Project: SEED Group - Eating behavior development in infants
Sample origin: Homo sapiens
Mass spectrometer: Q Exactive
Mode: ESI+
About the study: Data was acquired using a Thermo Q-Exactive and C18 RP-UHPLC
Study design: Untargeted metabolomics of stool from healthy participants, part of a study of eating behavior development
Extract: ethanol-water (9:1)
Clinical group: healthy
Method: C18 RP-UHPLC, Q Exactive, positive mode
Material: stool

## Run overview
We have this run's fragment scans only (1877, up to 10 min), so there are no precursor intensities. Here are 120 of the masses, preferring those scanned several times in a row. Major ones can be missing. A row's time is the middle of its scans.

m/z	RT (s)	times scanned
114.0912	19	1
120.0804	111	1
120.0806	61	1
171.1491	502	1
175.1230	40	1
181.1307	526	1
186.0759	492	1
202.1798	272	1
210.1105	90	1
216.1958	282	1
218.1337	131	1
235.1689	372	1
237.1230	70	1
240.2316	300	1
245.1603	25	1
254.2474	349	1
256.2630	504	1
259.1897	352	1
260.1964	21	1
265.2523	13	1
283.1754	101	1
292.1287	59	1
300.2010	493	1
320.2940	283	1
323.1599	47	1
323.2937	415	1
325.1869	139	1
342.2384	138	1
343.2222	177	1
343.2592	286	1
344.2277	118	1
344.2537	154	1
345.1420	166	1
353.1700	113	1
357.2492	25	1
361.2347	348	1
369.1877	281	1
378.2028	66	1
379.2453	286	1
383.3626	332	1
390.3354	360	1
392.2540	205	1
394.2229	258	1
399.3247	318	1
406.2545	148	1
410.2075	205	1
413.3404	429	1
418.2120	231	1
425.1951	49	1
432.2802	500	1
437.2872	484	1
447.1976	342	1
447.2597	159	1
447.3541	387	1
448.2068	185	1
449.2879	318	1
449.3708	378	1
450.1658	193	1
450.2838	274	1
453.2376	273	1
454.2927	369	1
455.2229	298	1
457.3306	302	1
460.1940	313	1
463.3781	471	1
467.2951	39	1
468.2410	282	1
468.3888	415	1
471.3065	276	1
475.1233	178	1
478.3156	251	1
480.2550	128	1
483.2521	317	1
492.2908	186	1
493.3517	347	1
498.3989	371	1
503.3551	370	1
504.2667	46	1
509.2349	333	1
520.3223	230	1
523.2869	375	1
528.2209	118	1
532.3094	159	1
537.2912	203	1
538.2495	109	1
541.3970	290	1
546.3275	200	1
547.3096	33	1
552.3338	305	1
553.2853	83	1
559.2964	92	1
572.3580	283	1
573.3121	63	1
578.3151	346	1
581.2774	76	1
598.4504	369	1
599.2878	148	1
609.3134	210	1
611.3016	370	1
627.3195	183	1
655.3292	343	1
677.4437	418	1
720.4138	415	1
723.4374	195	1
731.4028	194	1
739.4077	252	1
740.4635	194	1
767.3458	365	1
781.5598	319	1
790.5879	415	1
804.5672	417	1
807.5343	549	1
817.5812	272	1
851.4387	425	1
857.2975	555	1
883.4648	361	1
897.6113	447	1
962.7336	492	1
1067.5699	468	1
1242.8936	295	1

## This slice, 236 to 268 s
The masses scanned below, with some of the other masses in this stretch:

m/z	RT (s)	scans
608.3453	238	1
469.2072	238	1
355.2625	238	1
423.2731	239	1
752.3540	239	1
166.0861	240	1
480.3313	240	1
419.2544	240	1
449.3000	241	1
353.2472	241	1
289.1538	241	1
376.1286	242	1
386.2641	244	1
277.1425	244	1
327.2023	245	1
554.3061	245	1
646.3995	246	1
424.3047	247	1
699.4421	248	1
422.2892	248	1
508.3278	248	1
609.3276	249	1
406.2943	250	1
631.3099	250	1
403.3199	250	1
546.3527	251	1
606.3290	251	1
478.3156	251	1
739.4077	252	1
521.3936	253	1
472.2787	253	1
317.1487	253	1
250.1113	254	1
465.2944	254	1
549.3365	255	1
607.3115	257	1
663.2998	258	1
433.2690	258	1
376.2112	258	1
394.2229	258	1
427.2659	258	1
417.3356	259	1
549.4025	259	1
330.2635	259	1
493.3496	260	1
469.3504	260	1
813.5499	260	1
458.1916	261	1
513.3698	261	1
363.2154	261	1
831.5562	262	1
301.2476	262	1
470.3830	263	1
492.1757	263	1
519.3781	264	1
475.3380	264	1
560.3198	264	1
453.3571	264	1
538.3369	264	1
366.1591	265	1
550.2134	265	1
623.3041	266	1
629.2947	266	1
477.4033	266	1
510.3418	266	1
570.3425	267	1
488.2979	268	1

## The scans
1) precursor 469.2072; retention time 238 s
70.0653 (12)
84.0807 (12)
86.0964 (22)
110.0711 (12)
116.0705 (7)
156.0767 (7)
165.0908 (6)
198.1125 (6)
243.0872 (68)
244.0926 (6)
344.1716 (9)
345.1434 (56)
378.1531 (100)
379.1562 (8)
Tentative composition C24H29N4O6+. Estimated probability 0.57.
Peaks: 378.1531: C17H22N4O6+•; 345.1434: C18H21N2O5+; 198.1125: C10H16NO3+; 165.0908: C10H13O2+; 156.0767: C6H10N3O2+; 116.0705: C5H10NO2+; 110.0711: C5H8N3+; 86.0964: C5H12N+; 84.0807: C5H10N+; 70.0653: C4H8N+

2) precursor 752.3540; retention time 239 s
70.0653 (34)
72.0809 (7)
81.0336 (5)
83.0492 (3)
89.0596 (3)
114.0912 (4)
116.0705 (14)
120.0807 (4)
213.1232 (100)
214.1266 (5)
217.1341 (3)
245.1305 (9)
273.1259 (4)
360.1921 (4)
Low-mass fragments fit 116.0705 C5H10NO2+, 81.0336 C5H5O+, 72.0809 C4H10N+, 70.0653 C4H8N+.

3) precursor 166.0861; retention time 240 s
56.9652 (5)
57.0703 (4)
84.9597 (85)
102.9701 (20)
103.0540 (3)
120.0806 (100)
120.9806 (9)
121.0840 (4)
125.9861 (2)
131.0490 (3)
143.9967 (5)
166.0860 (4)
C9H12NO2+; most likely C9H11NO2 as [M+H]+. No structure assigned. Much of the strong signal is not assigned to this ion.

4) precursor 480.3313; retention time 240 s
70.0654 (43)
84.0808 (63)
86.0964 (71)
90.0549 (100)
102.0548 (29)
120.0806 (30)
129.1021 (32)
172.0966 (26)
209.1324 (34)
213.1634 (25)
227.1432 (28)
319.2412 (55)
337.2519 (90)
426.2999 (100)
C27H46NO6+; most likely C27H45NO6 as [M+H]+. No structure assigned. Estimated probability 0.90. Class: Steroids and steroid derivatives.
Peaks: 426.2999: C27H40NO3+ loss of 3 H2O; 337.2519: C24H33O+; 319.2412: C24H31+; 227.1432: C16H19O+; 213.1634: C16H21+; 209.1324: C16H17+; 172.0966: C8H14NO3+; 120.0806: C8H10N+; 102.0548: C4H8NO2+; 90.0549: C3H8NO2+; 86.0964: C5H12N+; 84.0808: C5H10N+; 70.0654: C4H8N+

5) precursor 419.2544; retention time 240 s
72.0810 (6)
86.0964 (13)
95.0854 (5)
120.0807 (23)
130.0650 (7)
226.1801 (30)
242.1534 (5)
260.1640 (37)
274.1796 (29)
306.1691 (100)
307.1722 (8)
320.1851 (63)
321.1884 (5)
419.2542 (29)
Formula candidates: C23H35N2O5+ 0.71. The first would be C23H34N2O5 as [M+H]+. Assuming C23H35N2O5+: fragment formulas: 320.1851 C18H26NO4+, 306.1691 C17H24NO4+, 274.1796 C17H24NO2+, 260.1640 C16H22NO2+, 242.1534 C16H20NO+, 226.1801 C13H24NO2+, 130.0650 C9H8N+, 120.0807 C8H10N+, 95.0854 C7H11+, 86.0964 C5H12N+, 72.0810 C4H10N+.

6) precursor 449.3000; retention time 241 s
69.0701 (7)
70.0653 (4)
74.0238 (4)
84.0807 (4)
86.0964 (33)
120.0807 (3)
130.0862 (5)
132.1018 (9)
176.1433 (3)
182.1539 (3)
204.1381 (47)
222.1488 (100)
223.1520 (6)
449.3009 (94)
Tentative composition C25H41N2O5+. Estimated probability 0.51.
Peaks: 449.3009: C25H41N2O5+ (precursor); 222.1488: C13H20NO2+; 204.1381: C13H18NO+; 132.1018: C6H14NO2+; 130.0862: C6H12NO2+; 86.0964: C5H12N+; 70.0653: C4H8N+; 69.0701: C5H9+

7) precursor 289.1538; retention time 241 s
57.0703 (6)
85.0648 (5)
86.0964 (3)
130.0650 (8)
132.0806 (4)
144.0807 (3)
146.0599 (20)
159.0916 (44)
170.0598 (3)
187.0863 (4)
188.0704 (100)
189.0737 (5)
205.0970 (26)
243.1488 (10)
Level 2: Trp-C5:0 | C16H20N2O3 | [M+H]+ | CCCCC(=O)NC(Cc1c[nH]c2ccccc12)C(=O)O.
Peaks: 243.1488: C15H19N2O+ loss of CH2O2; 205.0970: C11H13N2O2+ loss of C5H8O; 188.0704: C11H10NO2+; 187.0863: C11H11N2O+; 170.0598: C11H8NO+; 159.0916: C10H11N2+ tryptophan immonium; 146.0599: C9H8NO+; 144.0807: C10H10N+; 132.0806: C9H10N+; 130.0650: C9H8N+ indolylmethyl (quinolinium); 85.0648: C5H9O+; 57.0703: C4H9+

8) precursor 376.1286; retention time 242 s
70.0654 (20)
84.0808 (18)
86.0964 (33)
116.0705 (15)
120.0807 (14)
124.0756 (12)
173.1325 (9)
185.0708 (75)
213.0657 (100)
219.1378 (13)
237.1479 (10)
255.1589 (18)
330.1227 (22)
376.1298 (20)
C21H18N3O4+; most likely C21H17N3O4 as [M+H]+. No structure assigned. Estimated probability 0.77.
Peaks: 376.1298: C21H18N3O4+ (precursor); 330.1227: C20H16N3O2+ loss of CH2O2; 213.0657: C12H9N2O2+; 185.0708: C11H9N2O+; 124.0756: C7H10NO+; 120.0807: C8H10N+; 116.0705: C5H10NO2+; 84.0808: C5H10N+; 70.0654: C4H8N+

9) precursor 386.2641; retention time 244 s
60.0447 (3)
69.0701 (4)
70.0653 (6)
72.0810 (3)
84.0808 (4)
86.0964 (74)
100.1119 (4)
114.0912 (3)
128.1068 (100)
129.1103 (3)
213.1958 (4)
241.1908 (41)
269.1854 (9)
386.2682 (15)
C19H36N3O5+; most likely C19H35N3O5 as [M+H]+. No structure assigned. Estimated probability 0.74.
Peaks: 386.2682: C19H36N3O5+ (precursor); 269.1854: C14H25N2O3+; 241.1908: C13H25N2O2+; 213.1958: C12H25N2O+; 128.1068: C7H14NO+; 100.1119: C6H14N+; 86.0964: C5H12N+; 70.0653: C4H8N+

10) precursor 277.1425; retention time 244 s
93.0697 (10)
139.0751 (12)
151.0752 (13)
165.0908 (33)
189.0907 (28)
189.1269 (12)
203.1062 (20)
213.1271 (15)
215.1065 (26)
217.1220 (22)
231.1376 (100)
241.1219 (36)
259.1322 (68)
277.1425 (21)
The ion is C16H21O4+. Estimated probability 1.00.
Peaks: 277.1425: C16H21O4+ (precursor); 259.1322: C16H19O3+ loss of H2O; 241.1219: C16H17O2+ loss of 2 H2O; 231.1376: C15H19O2+ loss of CH2O2; 217.1220: C14H17O2+ loss of C2H4O2; 215.1065: C14H15O2+ loss of C2H6O2; 213.1271: C15H17O+ loss of CH2O2 + H2O; 203.1062: C13H15O2+ loss of C3H6O2; 189.1269: C13H17O+ loss of C3H4O3; 189.0907: C12H13O2+ loss of C4H8O2; 165.0908: C10H13O2+; 151.0752: C9H11O2+; 139.0751: C8H11O2+; 93.0697: C7H9+

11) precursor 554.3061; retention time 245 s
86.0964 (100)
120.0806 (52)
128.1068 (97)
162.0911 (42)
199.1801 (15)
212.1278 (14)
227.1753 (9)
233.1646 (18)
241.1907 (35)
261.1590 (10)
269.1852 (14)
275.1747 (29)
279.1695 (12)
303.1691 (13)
Formula candidates: C27H44N3O9+ 0.09. Low-mass fragments fit 120.0806 C8H10N+, 86.0964 C5H12N+.

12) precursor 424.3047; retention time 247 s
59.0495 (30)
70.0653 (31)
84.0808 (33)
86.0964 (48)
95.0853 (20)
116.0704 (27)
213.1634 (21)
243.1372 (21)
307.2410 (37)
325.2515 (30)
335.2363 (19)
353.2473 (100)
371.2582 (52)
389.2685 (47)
The ion is C24H42NO5+. Estimated probability 1.00. Class: Steroids and steroid derivatives.
Peaks: 389.2685: C24H37O4+ loss of H2O + NH3; 371.2582: C24H35O3+ loss of 2 H2O + NH3; 353.2473: C24H33O2+; 335.2363: C24H31O+; 325.2515: C23H33O+; 307.2410: C23H31+; 213.1634: C16H21+; 95.0853: C7H11+; 59.0495: C3H7O+

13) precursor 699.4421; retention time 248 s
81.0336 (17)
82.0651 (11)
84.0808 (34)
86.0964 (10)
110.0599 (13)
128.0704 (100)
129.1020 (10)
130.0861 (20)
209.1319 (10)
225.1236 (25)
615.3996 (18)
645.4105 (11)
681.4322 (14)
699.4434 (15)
Formula candidates: C36H63N2O11+ 0.43. Neutral losses: H2O to 681.4322, 3 H2O to 645.4105. Low-mass fragments fit 130.0861 C6H12NO2+, 129.1020 C6H13N2O+, 128.0704 C6H10NO2+, 110.0599 C6H8NO+, 86.0964 C5H12N+, 84.0808 C5H10N+, 82.0651 C5H8N+, 81.0336 C5H5O+.

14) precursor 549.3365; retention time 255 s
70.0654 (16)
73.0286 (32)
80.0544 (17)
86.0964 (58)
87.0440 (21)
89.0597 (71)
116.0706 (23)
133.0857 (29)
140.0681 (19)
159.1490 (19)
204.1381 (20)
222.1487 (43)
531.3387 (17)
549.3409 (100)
Low-mass fragments fit 159.1490 C8H19N2O+, 133.0857 C6H13O3+, 116.0706 C5H10NO2+, 89.0597 C4H9O2+, 87.0440 C4H7O2+, 86.0964 C5H12N+, 73.0286 C3H5O2+, 70.0654 C4H8N+.

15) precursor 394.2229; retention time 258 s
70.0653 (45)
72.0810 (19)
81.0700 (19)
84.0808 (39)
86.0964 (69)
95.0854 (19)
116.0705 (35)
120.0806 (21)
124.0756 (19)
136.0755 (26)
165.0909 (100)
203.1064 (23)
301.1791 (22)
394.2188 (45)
Formula candidates: C21H32NO6+ 0.60. Assuming C21H32NO6+: fragments: 301.1791 C19H25O3+, 203.1064 C13H15O2+, 165.0909 C10H13O2+, 95.0854 C7H11+, 81.0700 C6H9+.

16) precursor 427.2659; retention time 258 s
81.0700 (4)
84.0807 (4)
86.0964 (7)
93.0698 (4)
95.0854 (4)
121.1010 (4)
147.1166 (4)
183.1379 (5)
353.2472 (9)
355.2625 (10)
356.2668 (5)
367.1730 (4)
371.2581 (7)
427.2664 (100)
Low-mass fragments fit 147.1166 C11H15+, 121.1010 C9H13+, 95.0854 C7H11+, 93.0698 C7H9+, 86.0964 C5H12N+, 84.0807 C5H10N+, 81.0700 C6H9+.

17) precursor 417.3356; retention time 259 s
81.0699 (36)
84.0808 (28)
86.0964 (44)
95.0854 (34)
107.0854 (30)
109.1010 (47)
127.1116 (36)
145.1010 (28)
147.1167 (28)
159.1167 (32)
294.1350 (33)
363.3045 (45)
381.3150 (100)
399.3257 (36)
Neutral losses: H2O to 399.3257, 2 H2O to 381.3150, 3 H2O to 363.3045. Low-mass fragments fit 159.1167 C12H15+, 147.1167 C11H15+, 145.1010 C11H13+, 127.1116 C8H15O+, 109.1010 C8H13+, 107.0854 C8H11+, 95.0854 C7H11+, 86.0964 C5H12N+, 84.0808 C5H10N+, 81.0699 C6H9+.

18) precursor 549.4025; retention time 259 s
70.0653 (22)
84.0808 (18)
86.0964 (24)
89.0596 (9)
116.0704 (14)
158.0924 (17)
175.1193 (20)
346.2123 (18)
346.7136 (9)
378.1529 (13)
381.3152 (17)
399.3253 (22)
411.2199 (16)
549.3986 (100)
Low-mass fragments fit 158.0924 C6H12N3O2+, 116.0704 C5H10NO2+, 89.0596 C4H9O2+, 86.0964 C5H12N+, 84.0808 C5H10N+, 70.0653 C4H8N+.

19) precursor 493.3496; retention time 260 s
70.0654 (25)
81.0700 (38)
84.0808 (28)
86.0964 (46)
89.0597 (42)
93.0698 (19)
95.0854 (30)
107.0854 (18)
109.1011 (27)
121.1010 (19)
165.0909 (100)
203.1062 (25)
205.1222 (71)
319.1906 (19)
Low-mass fragments fit 121.1010 C9H13+, 109.1011 C8H13+, 107.0854 C8H11+, 95.0854 C7H11+, 93.0698 C7H9+, 89.0597 C4H9O2+, 86.0964 C5H12N+, 84.0808 C5H10N+, 81.0700 C6H9+, 70.0654 C4H8N+.

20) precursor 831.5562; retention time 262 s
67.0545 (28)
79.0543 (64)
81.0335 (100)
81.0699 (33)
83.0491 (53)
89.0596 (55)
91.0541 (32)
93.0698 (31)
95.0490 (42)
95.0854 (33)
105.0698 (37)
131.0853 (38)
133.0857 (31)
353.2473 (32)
Low-mass fragments fit 133.0857 C6H13O3+, 131.0853 C10H11+, 105.0698 C8H9+, 95.0854 C7H11+, 95.0490 C6H7O+, 93.0698 C7H9+, 91.0541 C7H7+, 89.0596 C4H9O2+, 83.0491 C5H7O+, 81.0699 C6H9+, 81.0335 C5H5O+, 79.0543 C6H7+, 67.0545 C5H7+.

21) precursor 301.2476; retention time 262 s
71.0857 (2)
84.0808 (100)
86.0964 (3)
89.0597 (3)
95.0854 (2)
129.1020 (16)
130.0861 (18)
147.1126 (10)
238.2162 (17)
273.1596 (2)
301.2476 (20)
Tentatively Lys-C10:0, CCCCCCCCCC(=O)NC(CCCCN)C(=O)O (C16H32N2O3, [M+H]+). Estimated probability 0.51. Class: Carboxylic acids and derivatives.
Peaks: 301.2476: C16H33N2O3+ (precursor); 238.2162: C15H28NO+ loss of CH5NO2; 147.1126: C6H15N2O2+; 130.0861: C6H12NO2+; 129.1020: C6H13N2O+; 84.0808: C5H10N+
Candidates for C16H32N2O3 [M+H]+, with the chance of each: Lys-C10:0, CCCCCCCCCC(=O)NC(CCCCN)C(=O)O 0.51; C10:0 N-Acyl Lysine, CCCCCCCCCC(=O)NCCCCC(N)C(=O)O 0.04; none of these 0.45

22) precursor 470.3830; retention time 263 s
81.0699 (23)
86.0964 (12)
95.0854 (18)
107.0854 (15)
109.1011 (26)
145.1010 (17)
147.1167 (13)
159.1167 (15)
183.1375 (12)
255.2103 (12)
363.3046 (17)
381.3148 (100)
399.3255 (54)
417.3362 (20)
C27H52NO5+; most likely C27H48O5 as [M+NH4]+. No structure assigned. Estimated probability 0.98. Class: Steroids and steroid derivatives.
Peaks: 417.3362: C27H45O3+ loss of 2 H2O + NH3; 399.3255: C27H43O2+; 381.3148: C27H41O+; 255.2103: C19H27+; 183.1375: C11H19O2+; 159.1167: C12H15+; 147.1167: C11H15+; 145.1010: C11H13+; 109.1011: C8H13+; 107.0854: C8H11+; 95.0854: C7H11+; 81.0699: C6H9+
Candidates for C27H48O5 [M+NH4]+, with the chance of each: 5beta-Bufol, CC(CCCC(C)(O)CO)C1CCC2C3C(O)CC4CC(O)CCC4(C)C3CC(O)C12C 0.18; 5b-Cholestane-3a,7a,12a,23R,25-pentol, CC(CC(O)CC(C)(C)O)C1CCC2C3C(O)CC4CC(O)CCC4(C)C3CC(O)C12C 0.11; 5b-Cholestane-3a,7a,12a,24,25-pentol, CC(CCC(O)C(C)(C)O)C1CCC2C3C(O)CC4CC(O)CCC4(C)C3CC(O)C12C 0.05; 5alpha-cholestan-3beta,6alpha,8beta,15alpha,24S-triol, CC(C)C(O)CCC(C)C1CC(O)C2C1(C)CCC1C3(C)CCC(O)CC3C(O)CC12O 0.05; 5beta-cholestane-3alpha,7alpha,12alpha,24,26-pentol, CC(CO)C(O)CCC(C)C1CCC2C3C(O)CC4CC(O)CCC4(C)C3CC(O)C12C 0.05; none of these 0.56

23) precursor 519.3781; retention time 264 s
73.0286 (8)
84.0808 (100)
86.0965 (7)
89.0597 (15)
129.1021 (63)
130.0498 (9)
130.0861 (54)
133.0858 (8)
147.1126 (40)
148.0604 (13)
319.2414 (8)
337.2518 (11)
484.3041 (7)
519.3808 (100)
The ion is C30H51N2O5+. Estimated probability 1.00.
Peaks: 519.3808: C30H51N2O5+ (precursor); 148.0604: C5H10NO4+; 147.1126: C6H15N2O2+; 130.0861: C6H12NO2+; 130.0498: C5H8NO3+; 129.1021: C6H13N2O+; 86.0965: C5H12N+; 84.0808: C5H10N+; 73.0286: C3H5O2+

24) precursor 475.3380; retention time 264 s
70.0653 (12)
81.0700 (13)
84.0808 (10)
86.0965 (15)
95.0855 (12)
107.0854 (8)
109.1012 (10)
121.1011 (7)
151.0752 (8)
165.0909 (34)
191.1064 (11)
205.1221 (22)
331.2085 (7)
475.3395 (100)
Appears at about the same time as scan 22, and together they fit one molecule, C27H48O5, as [M+NH4]+ there and [M+Na]+ here. Going by this scan only: Formula candidates: C24H47N2O7+ 0.17. Low-mass fragments fit 121.1011 C9H13+, 109.1012 C8H13+, 107.0854 C8H11+, 95.0855 C7H11+, 86.0965 C5H12N+, 84.0808 C5H10N+, 81.0700 C6H9+, 70.0653 C4H8N+.

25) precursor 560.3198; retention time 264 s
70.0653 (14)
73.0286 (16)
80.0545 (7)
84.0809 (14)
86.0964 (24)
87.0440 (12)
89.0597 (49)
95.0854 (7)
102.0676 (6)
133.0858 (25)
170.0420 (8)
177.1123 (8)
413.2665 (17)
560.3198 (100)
Formula candidates: C31H46NO8+ 0.79. The first would be C31H45NO8 as [M+H]+. Assuming C31H46NO8+: fragments: 413.2665 C26H37O4+, 95.0854 C7H11+, 87.0440 C4H7O2+, 86.0964 C5H12N+, 84.0809 C5H10N+, 73.0286 C3H5O2+, 70.0653 C4H8N+.

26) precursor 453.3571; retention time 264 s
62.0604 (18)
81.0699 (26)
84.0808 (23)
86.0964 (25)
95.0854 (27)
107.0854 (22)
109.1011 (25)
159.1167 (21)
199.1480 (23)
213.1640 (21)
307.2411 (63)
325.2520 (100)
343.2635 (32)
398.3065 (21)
Appears at about the same time as scan 22, and the two masses fit one molecule, C27H48O5, as [M+NH4]+ there and [M+H]+ here. From this scan alone: Low-mass fragments fit 159.1167 C12H15+, 109.1011 C8H13+, 107.0854 C8H11+, 95.0854 C7H11+, 86.0964 C5H12N+, 84.0808 C5H10N+, 81.0699 C6H9+, 62.0604 C2H8NO+.

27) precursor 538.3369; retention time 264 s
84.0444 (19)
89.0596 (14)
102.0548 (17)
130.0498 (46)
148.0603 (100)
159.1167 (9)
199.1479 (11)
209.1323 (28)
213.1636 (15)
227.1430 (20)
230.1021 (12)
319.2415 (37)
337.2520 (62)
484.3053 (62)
Level 2: Glu-CA | C29H47NO8 | [M+H]+ | CC(CCC(=O)NC(CCC(=O)O)C(=O)O)C1CCC2C3C(O)CC4CC(O)CCC4(C)C3CC(O)C12C Ambiguous: Glu-aMCA (CC(CCC(=O)NC(CCC(=O)O)C(=O)O)C1CCC2C3C(O)C(O)C4CC(O)CCC4(C)C3CCC12C) fits too.
Peaks: 484.3053: C29H42NO5+ loss of 3 H2O; 230.1021: C10H16NO5+; 227.1430: C16H19O+; 213.1636: C16H21+; 209.1323: C16H17+; 199.1479: C15H19+; 159.1167: C12H15+; 148.0603: C5H10NO4+; 130.0498: C5H8NO3+; 102.0548: C4H8NO2+; 84.0444: C4H6NO+

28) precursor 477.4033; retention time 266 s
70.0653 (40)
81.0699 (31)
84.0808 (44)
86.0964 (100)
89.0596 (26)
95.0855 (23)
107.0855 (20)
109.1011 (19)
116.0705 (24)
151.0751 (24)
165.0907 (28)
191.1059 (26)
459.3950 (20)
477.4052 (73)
C29H53N2O3+; most likely C29H52N2O3 as [M+H]+. No structure assigned. Estimated probability 0.79.
Peaks: 477.4052: C29H53N2O3+ (precursor); 459.3950: C29H51N2O2+ loss of H2O; 191.1059: C12H15O2+; 165.0907: C10H13O2+; 151.0751: C9H11O2+; 116.0705: C5H10NO2+; 109.1011: C8H13+; 107.0855: C8H11+; 95.0855: C7H11+; 86.0964: C5H12N+; 84.0808: C5H10N+; 81.0699: C6H9+; 70.0653: C4H8N+

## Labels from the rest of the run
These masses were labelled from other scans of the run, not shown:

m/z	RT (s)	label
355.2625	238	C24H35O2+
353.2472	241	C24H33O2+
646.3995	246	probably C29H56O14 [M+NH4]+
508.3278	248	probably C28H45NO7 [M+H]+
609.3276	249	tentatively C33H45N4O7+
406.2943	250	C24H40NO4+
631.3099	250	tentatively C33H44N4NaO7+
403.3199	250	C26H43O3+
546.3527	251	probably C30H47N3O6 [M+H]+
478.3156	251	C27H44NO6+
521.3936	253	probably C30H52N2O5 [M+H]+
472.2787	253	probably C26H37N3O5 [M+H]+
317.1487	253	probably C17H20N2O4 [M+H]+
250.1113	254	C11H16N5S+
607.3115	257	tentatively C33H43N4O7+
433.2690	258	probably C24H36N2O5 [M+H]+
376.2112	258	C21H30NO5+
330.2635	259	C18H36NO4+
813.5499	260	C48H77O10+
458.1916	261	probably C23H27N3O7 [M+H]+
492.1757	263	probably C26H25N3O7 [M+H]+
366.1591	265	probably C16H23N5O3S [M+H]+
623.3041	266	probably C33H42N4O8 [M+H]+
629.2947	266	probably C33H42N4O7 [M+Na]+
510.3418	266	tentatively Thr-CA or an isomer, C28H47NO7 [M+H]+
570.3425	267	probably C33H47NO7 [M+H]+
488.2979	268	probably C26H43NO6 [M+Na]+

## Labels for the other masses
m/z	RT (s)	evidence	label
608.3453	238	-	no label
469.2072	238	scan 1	tentatively C24H29N4O6+
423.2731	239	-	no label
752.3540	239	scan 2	no label
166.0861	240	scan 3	probably C9H11NO2 [M+H]+ (the spectrum may be mixed)
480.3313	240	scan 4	probably C27H45NO6 [M+H]+
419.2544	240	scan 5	no label
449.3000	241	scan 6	tentatively C25H41N2O5+
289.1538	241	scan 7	putatively Trp-C5:0, C16H20N2O3 [M+H]+
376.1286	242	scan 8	probably C21H17N3O4 [M+H]+
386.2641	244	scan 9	probably C19H35N3O5 [M+H]+
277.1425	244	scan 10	C16H21O4+
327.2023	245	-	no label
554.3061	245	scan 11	no label
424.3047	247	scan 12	C24H42NO5+
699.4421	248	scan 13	no label
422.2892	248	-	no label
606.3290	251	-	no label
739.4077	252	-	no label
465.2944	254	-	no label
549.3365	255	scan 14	no label
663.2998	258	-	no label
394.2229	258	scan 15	no label
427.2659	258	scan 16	no label
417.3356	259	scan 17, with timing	probably [M+H-2H2O]+ of the molecule that gives 470.3830 (C27H48O5)
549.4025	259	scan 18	no label
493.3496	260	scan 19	no label
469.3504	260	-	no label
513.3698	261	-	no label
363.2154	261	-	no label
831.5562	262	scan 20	no label
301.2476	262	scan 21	tentatively Lys-C10:0, C16H32N2O3 [M+H]+
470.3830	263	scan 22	probably C27H48O5 [M+NH4]+
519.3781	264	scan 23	C30H51N2O5+
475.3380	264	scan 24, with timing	probably [M+Na]+ of the molecule that gives 470.3830 (C27H48O5)
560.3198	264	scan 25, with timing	probably [M+Na]+ of the molecule that gives 538.3369 (putatively Glu-CA or an isomer)
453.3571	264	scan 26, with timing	probably [M+H]+ of the molecule that gives 470.3830 (C27H48O5)
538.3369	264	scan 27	putatively Glu-CA or an isomer, C29H47NO8 [M+H]+
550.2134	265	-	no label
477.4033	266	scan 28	probably C29H52N2O3 [M+H]+

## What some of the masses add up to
- At 263 s, 4 masses probably come from one molecule, C27H48O5: 470.3830 [M+NH4]+, 453.3571 [M+H]+, 475.3380 [M+Na]+ and 417.3356 [M+H-2H2O]+.
- At 264 s, 2 masses probably come from one molecule, putatively Glu-CA or an isomer (C29H47NO8): 538.3369 [M+H]+ and 560.3198 [M+Na]+.